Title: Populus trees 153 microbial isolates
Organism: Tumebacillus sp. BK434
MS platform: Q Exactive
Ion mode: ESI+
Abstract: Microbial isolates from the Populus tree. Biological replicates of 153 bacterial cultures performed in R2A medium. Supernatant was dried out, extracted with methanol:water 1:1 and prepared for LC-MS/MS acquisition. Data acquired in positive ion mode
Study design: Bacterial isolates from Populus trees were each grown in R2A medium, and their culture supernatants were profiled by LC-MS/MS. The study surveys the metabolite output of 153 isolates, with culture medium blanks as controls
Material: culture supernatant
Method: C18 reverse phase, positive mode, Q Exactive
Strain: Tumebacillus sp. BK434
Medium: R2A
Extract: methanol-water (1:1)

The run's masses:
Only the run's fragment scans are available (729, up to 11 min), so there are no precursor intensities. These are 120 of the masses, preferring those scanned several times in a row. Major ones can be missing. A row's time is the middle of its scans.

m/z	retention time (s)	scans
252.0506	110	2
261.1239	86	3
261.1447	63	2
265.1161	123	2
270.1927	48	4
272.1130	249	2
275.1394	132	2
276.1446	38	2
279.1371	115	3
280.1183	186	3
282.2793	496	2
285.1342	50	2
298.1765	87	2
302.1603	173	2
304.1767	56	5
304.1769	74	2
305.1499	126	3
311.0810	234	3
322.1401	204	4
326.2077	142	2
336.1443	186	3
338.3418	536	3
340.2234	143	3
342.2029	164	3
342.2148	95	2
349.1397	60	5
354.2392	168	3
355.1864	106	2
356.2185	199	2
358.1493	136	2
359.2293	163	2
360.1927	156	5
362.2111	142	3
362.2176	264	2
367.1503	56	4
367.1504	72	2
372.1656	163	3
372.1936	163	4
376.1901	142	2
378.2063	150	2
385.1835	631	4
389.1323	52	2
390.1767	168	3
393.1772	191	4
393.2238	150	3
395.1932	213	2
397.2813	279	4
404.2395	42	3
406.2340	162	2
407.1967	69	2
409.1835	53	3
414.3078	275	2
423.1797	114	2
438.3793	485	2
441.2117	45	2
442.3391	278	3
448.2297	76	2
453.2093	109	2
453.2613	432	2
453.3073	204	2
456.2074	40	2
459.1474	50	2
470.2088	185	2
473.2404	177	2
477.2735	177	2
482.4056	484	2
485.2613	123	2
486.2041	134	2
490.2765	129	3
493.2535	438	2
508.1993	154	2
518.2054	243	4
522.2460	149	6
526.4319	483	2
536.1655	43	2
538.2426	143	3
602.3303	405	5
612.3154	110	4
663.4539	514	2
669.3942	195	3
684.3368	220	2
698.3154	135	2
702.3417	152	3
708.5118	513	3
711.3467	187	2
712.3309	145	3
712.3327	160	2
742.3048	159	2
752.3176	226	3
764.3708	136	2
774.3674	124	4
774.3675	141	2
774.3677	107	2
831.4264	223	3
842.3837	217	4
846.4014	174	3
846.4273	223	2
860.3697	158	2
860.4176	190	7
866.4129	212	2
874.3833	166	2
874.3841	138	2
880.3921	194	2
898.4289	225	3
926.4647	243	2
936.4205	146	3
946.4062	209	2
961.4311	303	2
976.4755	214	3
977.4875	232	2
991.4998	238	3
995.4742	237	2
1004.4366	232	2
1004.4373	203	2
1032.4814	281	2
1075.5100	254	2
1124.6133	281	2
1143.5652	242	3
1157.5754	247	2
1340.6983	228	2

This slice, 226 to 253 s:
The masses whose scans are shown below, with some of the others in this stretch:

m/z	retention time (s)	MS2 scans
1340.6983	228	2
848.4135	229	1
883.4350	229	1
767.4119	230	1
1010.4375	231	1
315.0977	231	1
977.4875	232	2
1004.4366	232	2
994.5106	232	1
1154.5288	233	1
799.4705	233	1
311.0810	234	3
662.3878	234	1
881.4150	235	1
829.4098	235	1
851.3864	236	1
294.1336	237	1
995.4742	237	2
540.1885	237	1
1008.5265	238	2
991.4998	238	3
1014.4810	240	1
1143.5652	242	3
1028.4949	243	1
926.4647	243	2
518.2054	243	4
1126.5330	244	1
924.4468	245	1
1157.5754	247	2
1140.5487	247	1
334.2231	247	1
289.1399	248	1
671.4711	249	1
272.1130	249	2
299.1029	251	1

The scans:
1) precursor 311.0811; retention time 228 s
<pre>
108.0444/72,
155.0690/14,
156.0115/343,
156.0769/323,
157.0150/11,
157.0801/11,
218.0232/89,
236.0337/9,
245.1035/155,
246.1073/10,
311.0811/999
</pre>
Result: Putatively Sulfadimethoxine (C12H14N4O4S, [M+H]+): COc1cc(NS(=O)(=O)c2ccc(N)cc2)nc(OC)n1. (Benzene and substituted derivatives).
Annotated peaks:
- m/z 108.0444 C6H6NO+
- m/z 156.0115 C6H6NO2S+ (loss of C6H9N3O2)
- m/z 156.0769 C6H10N3O2+ (loss of C6H5NO2S)
- m/z 218.0232 C6H8N3O4S+ (loss of C6H7N)
- m/z 245.1035 C12H13N4O2+ (loss of H2O2S)
- m/z 311.0811 C12H15N4O4S+ (precursor)

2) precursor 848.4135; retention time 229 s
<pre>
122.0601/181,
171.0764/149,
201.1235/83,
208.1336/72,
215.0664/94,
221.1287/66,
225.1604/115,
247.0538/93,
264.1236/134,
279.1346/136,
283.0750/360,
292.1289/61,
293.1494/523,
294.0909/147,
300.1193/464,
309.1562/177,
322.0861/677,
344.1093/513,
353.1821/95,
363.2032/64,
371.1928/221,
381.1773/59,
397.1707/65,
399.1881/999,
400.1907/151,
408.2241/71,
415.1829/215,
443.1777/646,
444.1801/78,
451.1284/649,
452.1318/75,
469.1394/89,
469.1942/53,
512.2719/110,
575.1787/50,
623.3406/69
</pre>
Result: Fragments with one fitting formula: 171.0764 C7H11N2O3+, 122.0601 C7H8NO+. No confident formula. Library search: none.

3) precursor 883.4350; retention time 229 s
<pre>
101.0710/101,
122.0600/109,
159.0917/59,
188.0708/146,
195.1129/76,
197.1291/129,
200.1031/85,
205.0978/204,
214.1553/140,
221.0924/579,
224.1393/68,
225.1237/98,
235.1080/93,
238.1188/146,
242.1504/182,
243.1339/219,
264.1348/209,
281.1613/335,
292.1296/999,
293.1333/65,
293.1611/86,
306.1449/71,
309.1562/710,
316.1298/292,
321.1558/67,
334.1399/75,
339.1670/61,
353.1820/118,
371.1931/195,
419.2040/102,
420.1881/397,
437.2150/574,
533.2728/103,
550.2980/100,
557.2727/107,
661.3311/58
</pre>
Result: Fragments with one fitting formula: 159.0917 C10H11N2+, 122.0600 C7H8NO+, 101.0710 C4H9N2O+. No confident formula. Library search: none.

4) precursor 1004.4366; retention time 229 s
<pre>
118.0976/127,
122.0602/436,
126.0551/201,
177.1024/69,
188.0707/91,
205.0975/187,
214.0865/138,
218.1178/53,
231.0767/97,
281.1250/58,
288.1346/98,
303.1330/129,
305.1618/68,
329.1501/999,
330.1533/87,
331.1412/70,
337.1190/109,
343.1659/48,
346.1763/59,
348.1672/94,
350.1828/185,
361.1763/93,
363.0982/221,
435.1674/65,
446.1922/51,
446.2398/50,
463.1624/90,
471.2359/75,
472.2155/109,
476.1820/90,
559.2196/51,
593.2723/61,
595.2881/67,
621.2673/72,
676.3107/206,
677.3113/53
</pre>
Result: Fragments with one fitting formula: 126.0551 C6H8NO2+, 122.0602 C7H8NO+, 118.0976 C4H12N3O+. No confident formula. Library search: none.

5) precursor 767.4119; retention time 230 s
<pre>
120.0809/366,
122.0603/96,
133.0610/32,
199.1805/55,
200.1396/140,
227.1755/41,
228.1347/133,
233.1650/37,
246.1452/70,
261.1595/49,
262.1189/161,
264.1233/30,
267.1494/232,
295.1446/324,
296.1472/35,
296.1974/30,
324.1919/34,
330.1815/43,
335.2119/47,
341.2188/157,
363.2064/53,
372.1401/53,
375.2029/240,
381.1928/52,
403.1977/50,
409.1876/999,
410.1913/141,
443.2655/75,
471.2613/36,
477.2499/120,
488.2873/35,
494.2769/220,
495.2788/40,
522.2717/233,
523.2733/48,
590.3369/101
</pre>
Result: Fragments with one fitting formula: 122.0603 C7H8NO+, 120.0809 C8H10N+. Commonly read as 120.0809 (phenylalanine immonium), though other structures fit. No confident formula. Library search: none.

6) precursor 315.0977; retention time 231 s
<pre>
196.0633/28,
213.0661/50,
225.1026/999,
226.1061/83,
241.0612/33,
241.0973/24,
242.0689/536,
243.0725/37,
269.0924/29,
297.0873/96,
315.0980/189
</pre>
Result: Likely formula C16H14N2O5 ([M+H]+, ion C16H15N2O5+). Confidence 0.96.
Annotated peaks:
- m/z 213.0661 C12H9N2O2+ (loss of C4H6O3)
- m/z 225.1026 C14H13N2O+ (loss of C2H2O4)
- m/z 242.0689 C13H10N2O3+•
- m/z 297.0873 C16H13N2O4+ (loss of H2O)
- m/z 315.0980 C16H15N2O5+ (precursor)

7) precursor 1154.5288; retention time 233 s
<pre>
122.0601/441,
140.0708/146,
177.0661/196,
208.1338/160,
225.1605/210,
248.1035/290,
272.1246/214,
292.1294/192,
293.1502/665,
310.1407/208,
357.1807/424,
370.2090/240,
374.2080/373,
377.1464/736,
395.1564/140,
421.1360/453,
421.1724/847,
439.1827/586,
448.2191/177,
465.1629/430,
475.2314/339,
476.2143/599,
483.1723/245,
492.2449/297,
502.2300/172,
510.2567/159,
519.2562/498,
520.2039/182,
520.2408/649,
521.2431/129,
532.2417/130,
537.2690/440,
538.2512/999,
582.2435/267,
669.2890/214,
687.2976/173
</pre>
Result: Fragments with one fitting formula: 140.0708 C7H10NO2+, 122.0601 C7H8NO+. No confident formula. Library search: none.

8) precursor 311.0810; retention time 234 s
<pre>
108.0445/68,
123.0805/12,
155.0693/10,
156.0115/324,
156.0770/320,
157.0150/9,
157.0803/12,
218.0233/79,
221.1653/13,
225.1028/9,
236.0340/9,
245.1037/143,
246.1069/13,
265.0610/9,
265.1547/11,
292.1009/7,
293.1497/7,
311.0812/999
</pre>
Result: Putatively Sulfadimethoxine (C12H14N4O4S, [M+H]+): COc1cc(NS(=O)(=O)c2ccc(N)cc2)nc(OC)n1. Compound class: Benzenoids / Benzene and substituted derivatives.
Annotated peaks:
- m/z 108.0445 C6H6NO+
- m/z 156.0115 C6H6NO2S+ (loss of C6H9N3O2)
- m/z 156.0770 C6H10N3O2+ (loss of C6H5NO2S)
- m/z 218.0233 C6H8N3O4S+ (loss of C6H7N)
- m/z 245.1037 C12H13N4O2+ (loss of H2O2S)
- m/z 311.0812 C12H15N4O4S+ (precursor)

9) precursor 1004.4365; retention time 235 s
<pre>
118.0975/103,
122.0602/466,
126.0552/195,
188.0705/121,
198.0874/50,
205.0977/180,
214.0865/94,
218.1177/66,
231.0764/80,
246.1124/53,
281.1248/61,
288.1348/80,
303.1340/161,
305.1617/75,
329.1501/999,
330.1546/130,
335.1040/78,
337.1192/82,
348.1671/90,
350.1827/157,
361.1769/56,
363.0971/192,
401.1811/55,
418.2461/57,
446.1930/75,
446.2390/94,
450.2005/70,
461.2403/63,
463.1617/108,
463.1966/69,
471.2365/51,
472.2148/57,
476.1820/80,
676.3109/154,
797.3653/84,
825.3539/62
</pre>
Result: Fragments with one fitting formula: 126.0552 C6H8NO2+, 122.0602 C7H8NO+, 118.0975 C4H12N3O+. No confident formula. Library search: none.

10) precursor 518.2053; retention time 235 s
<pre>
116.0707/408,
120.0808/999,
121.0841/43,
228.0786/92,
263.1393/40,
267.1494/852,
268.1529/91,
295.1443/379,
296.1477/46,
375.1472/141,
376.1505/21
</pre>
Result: Likely formula C25H32N3O7P ([M+H]+, ion C25H33N3O7P+). Confidence 0.78. Likely class: Carboxylic acids and derivatives.
Annotated peaks:
- m/z 116.0707 C5H10NO2+
- m/z 120.0808 C8H10N+
- m/z 228.0786 C10H15NO3P+
- m/z 263.1393 C14H19N2O3+
- m/z 267.1494 C17H19N2O+
- m/z 295.1443 C18H19N2O2+
- m/z 375.1472 C19H24N2O4P+ (loss of C6H9NO3)

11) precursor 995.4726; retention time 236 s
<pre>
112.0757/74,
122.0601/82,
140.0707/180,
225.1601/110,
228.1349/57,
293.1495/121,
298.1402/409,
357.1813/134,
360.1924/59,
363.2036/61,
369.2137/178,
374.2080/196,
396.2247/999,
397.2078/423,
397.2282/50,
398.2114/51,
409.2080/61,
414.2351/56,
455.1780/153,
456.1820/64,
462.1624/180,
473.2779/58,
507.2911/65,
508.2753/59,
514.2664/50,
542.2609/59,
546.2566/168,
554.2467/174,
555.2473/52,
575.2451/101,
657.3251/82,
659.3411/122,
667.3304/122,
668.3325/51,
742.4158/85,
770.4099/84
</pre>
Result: Fragments with one fitting formula: 140.0707 C7H10NO2+, 122.0601 C7H8NO+, 112.0757 C6H10NO+. No confident formula. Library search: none.

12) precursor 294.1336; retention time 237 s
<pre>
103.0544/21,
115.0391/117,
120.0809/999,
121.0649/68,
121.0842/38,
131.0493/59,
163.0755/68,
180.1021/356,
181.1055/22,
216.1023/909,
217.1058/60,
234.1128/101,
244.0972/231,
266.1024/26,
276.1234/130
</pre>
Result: Likely formula C15H19NO5 ([M+H]+, ion C15H20NO5+). Confidence 1.00. Likely class: Carboxylic acids and derivatives.
Annotated peaks:
- m/z 115.0391 C5H7O3+ (loss of C10H13NO2)
- m/z 120.0809 C8H10N+ (loss of C7H10O5)
- m/z 121.0649 C8H9O+ (loss of C7H11NO4)
- m/z 131.0493 C9H7O+ (loss of C6H13NO4)
- m/z 163.0755 C10H11O2+ (loss of C5H9NO3)
- m/z 180.1021 C10H14NO2+ (loss of C5H6O3)
- m/z 216.1023 C13H14NO2+ (loss of C2H6O3)
- m/z 234.1128 C13H16NO3+ (loss of C2H4O2)
- m/z 244.0972 C14H14NO3+
- m/z 276.1234 C15H18NO4+ (loss of H2O)
Chance of each structure for C15H19NO5 [M+H]+:
- COC(=O)C(Cc1ccccc1)NC(=O)CC(C)C(=O)O 0.06
- COC(=O)C(Cc1ccccc1)NC(=O)CCCC(=O)O 0.05
- COC(=O)C(Cc1ccccc1)NC(=O)C(C)CC(=O)O 0.05
- something else 0.84

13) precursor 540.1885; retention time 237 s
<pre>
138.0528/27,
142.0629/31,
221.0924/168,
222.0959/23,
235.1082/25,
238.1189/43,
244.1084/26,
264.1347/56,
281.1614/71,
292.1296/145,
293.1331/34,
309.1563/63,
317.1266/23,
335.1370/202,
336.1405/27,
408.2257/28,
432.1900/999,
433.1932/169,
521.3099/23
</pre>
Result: Ion formula probably C25H32N3NaO7P+. Confidence 0.86. Likely class: Carboxylic acids and derivatives. This ion alone may not settle the call.
Annotated peaks:
- m/z 238.1189 C11H16N3O3+

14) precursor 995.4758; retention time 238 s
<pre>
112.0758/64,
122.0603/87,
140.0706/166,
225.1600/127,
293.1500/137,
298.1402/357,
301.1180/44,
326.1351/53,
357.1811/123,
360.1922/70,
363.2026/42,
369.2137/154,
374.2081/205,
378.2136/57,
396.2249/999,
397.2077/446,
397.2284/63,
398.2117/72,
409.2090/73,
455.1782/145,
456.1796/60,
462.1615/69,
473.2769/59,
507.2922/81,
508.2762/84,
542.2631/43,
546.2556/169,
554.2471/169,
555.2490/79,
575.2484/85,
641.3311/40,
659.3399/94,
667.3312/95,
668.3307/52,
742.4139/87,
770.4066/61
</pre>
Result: Fragments with one fitting formula: 140.0706 C7H10NO2+, 122.0603 C7H8NO+, 112.0758 C6H10NO+. No confident formula. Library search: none.

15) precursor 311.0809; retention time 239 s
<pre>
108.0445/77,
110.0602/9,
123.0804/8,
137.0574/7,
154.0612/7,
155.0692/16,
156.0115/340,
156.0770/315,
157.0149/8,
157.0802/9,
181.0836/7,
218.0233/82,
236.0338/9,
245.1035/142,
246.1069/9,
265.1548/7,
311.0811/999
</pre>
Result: [M+H]+ of Sulfadimethoxine (C12H14N4O4S); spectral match. COc1cc(NS(=O)(=O)c2ccc(N)cc2)nc(OC)n1. Class: Benzene and substituted derivatives.
Annotated peaks:
- m/z 108.0445 C6H6NO+
- m/z 156.0115 C6H6NO2S+ (loss of C6H9N3O2)
- m/z 156.0770 C6H10N3O2+ (loss of C6H5NO2S)
- m/z 218.0233 C6H8N3O4S+ (loss of C6H7N)
- m/z 245.1035 C12H13N4O2+ (loss of H2O2S)
- m/z 311.0811 C12H15N4O4S+ (precursor)

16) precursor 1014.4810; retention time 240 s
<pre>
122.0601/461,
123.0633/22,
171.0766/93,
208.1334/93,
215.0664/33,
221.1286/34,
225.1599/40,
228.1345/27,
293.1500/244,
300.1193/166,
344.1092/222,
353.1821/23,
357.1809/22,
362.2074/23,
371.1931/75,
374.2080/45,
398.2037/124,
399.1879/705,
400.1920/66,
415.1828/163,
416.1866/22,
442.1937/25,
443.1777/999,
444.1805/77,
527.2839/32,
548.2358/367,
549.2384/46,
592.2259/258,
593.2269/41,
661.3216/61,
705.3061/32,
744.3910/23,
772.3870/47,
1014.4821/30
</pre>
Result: Fragments with one fitting formula: 171.0766 C7H11N2O3+, 122.0601 C7H8NO+. No confident formula. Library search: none.

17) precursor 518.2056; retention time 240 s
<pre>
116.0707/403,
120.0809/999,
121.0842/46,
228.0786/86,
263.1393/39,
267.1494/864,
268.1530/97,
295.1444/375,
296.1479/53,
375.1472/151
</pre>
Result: Likely formula C25H32N3O7P ([M+H]+, ion C25H33N3O7P+). Confidence 0.78. Likely class: Carboxylic acids and derivatives.
Annotated peaks:
- m/z 116.0707 C5H10NO2+
- m/z 120.0809 C8H10N+
- m/z 228.0786 C10H15NO3P+
- m/z 267.1494 C17H19N2O+
- m/z 295.1444 C18H19N2O2+
- m/z 375.1472 C19H24N2O4P+ (loss of C6H9NO3)

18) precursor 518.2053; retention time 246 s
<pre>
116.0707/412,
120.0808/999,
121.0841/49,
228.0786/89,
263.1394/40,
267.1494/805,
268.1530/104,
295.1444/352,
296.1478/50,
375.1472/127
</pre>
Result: Likely formula C25H32N3O7P ([M+H]+, ion C25H33N3O7P+). Confidence 0.78. Likely class: Carboxylic acids and derivatives.
Annotated peaks:
- m/z 116.0707 C5H10NO2+
- m/z 120.0808 C8H10N+
- m/z 228.0786 C10H15NO3P+
- m/z 267.1494 C17H19N2O+
- m/z 295.1444 C18H19N2O2+
- m/z 375.1472 C19H24N2O4P+ (loss of C6H9NO3)

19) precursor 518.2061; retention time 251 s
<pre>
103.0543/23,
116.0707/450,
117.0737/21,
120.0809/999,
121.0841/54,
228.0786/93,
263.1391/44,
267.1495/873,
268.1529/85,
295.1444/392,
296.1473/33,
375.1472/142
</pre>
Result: Likely formula C25H32N3O7P ([M+H]+, ion C25H33N3O7P+). Confidence 0.78. Likely class: Carboxylic acids and derivatives.
Annotated peaks:
- m/z 116.0707 C5H10NO2+
- m/z 120.0809 C8H10N+
- m/z 228.0786 C10H15NO3P+
- m/z 263.1391 C14H19N2O3+
- m/z 267.1495 C17H19N2O+
- m/z 295.1444 C18H19N2O2+
- m/z 375.1472 C19H24N2O4P+ (loss of C6H9NO3)

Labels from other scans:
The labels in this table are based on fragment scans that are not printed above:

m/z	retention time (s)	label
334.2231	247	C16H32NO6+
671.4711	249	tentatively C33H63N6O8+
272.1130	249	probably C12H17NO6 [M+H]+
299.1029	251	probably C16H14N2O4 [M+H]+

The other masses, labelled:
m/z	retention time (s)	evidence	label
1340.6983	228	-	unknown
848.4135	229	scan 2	unknown
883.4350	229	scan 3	unknown
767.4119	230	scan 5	unknown
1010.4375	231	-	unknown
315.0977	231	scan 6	probably C16H14N2O5 [M+H]+
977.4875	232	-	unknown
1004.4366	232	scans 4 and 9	unknown
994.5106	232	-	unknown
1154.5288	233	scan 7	unknown
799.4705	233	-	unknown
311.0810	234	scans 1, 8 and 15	putatively Sulfadimethoxine, C12H14N4O4S [M+H]+, often an added standard
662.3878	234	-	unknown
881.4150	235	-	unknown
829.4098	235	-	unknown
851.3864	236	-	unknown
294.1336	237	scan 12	probably C15H19NO5 [M+H]+
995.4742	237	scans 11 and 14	unknown
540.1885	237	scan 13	tentatively C25H32N3NaO7P+
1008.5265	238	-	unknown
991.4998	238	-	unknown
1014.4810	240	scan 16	unknown
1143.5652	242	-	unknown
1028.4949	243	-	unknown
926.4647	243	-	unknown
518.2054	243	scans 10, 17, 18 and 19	probably C25H32N3O7P [M+H]+
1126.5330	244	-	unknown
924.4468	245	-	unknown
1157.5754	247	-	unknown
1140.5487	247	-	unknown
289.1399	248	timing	probably [M+NH4]+ of the molecule that gives 272.1130 (C12H17NO6)

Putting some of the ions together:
- At 249 s, 2 masses probably come from one molecule, C12H17NO6: 272.1130 [M+H]+ and 289.1399 [M+NH4]+.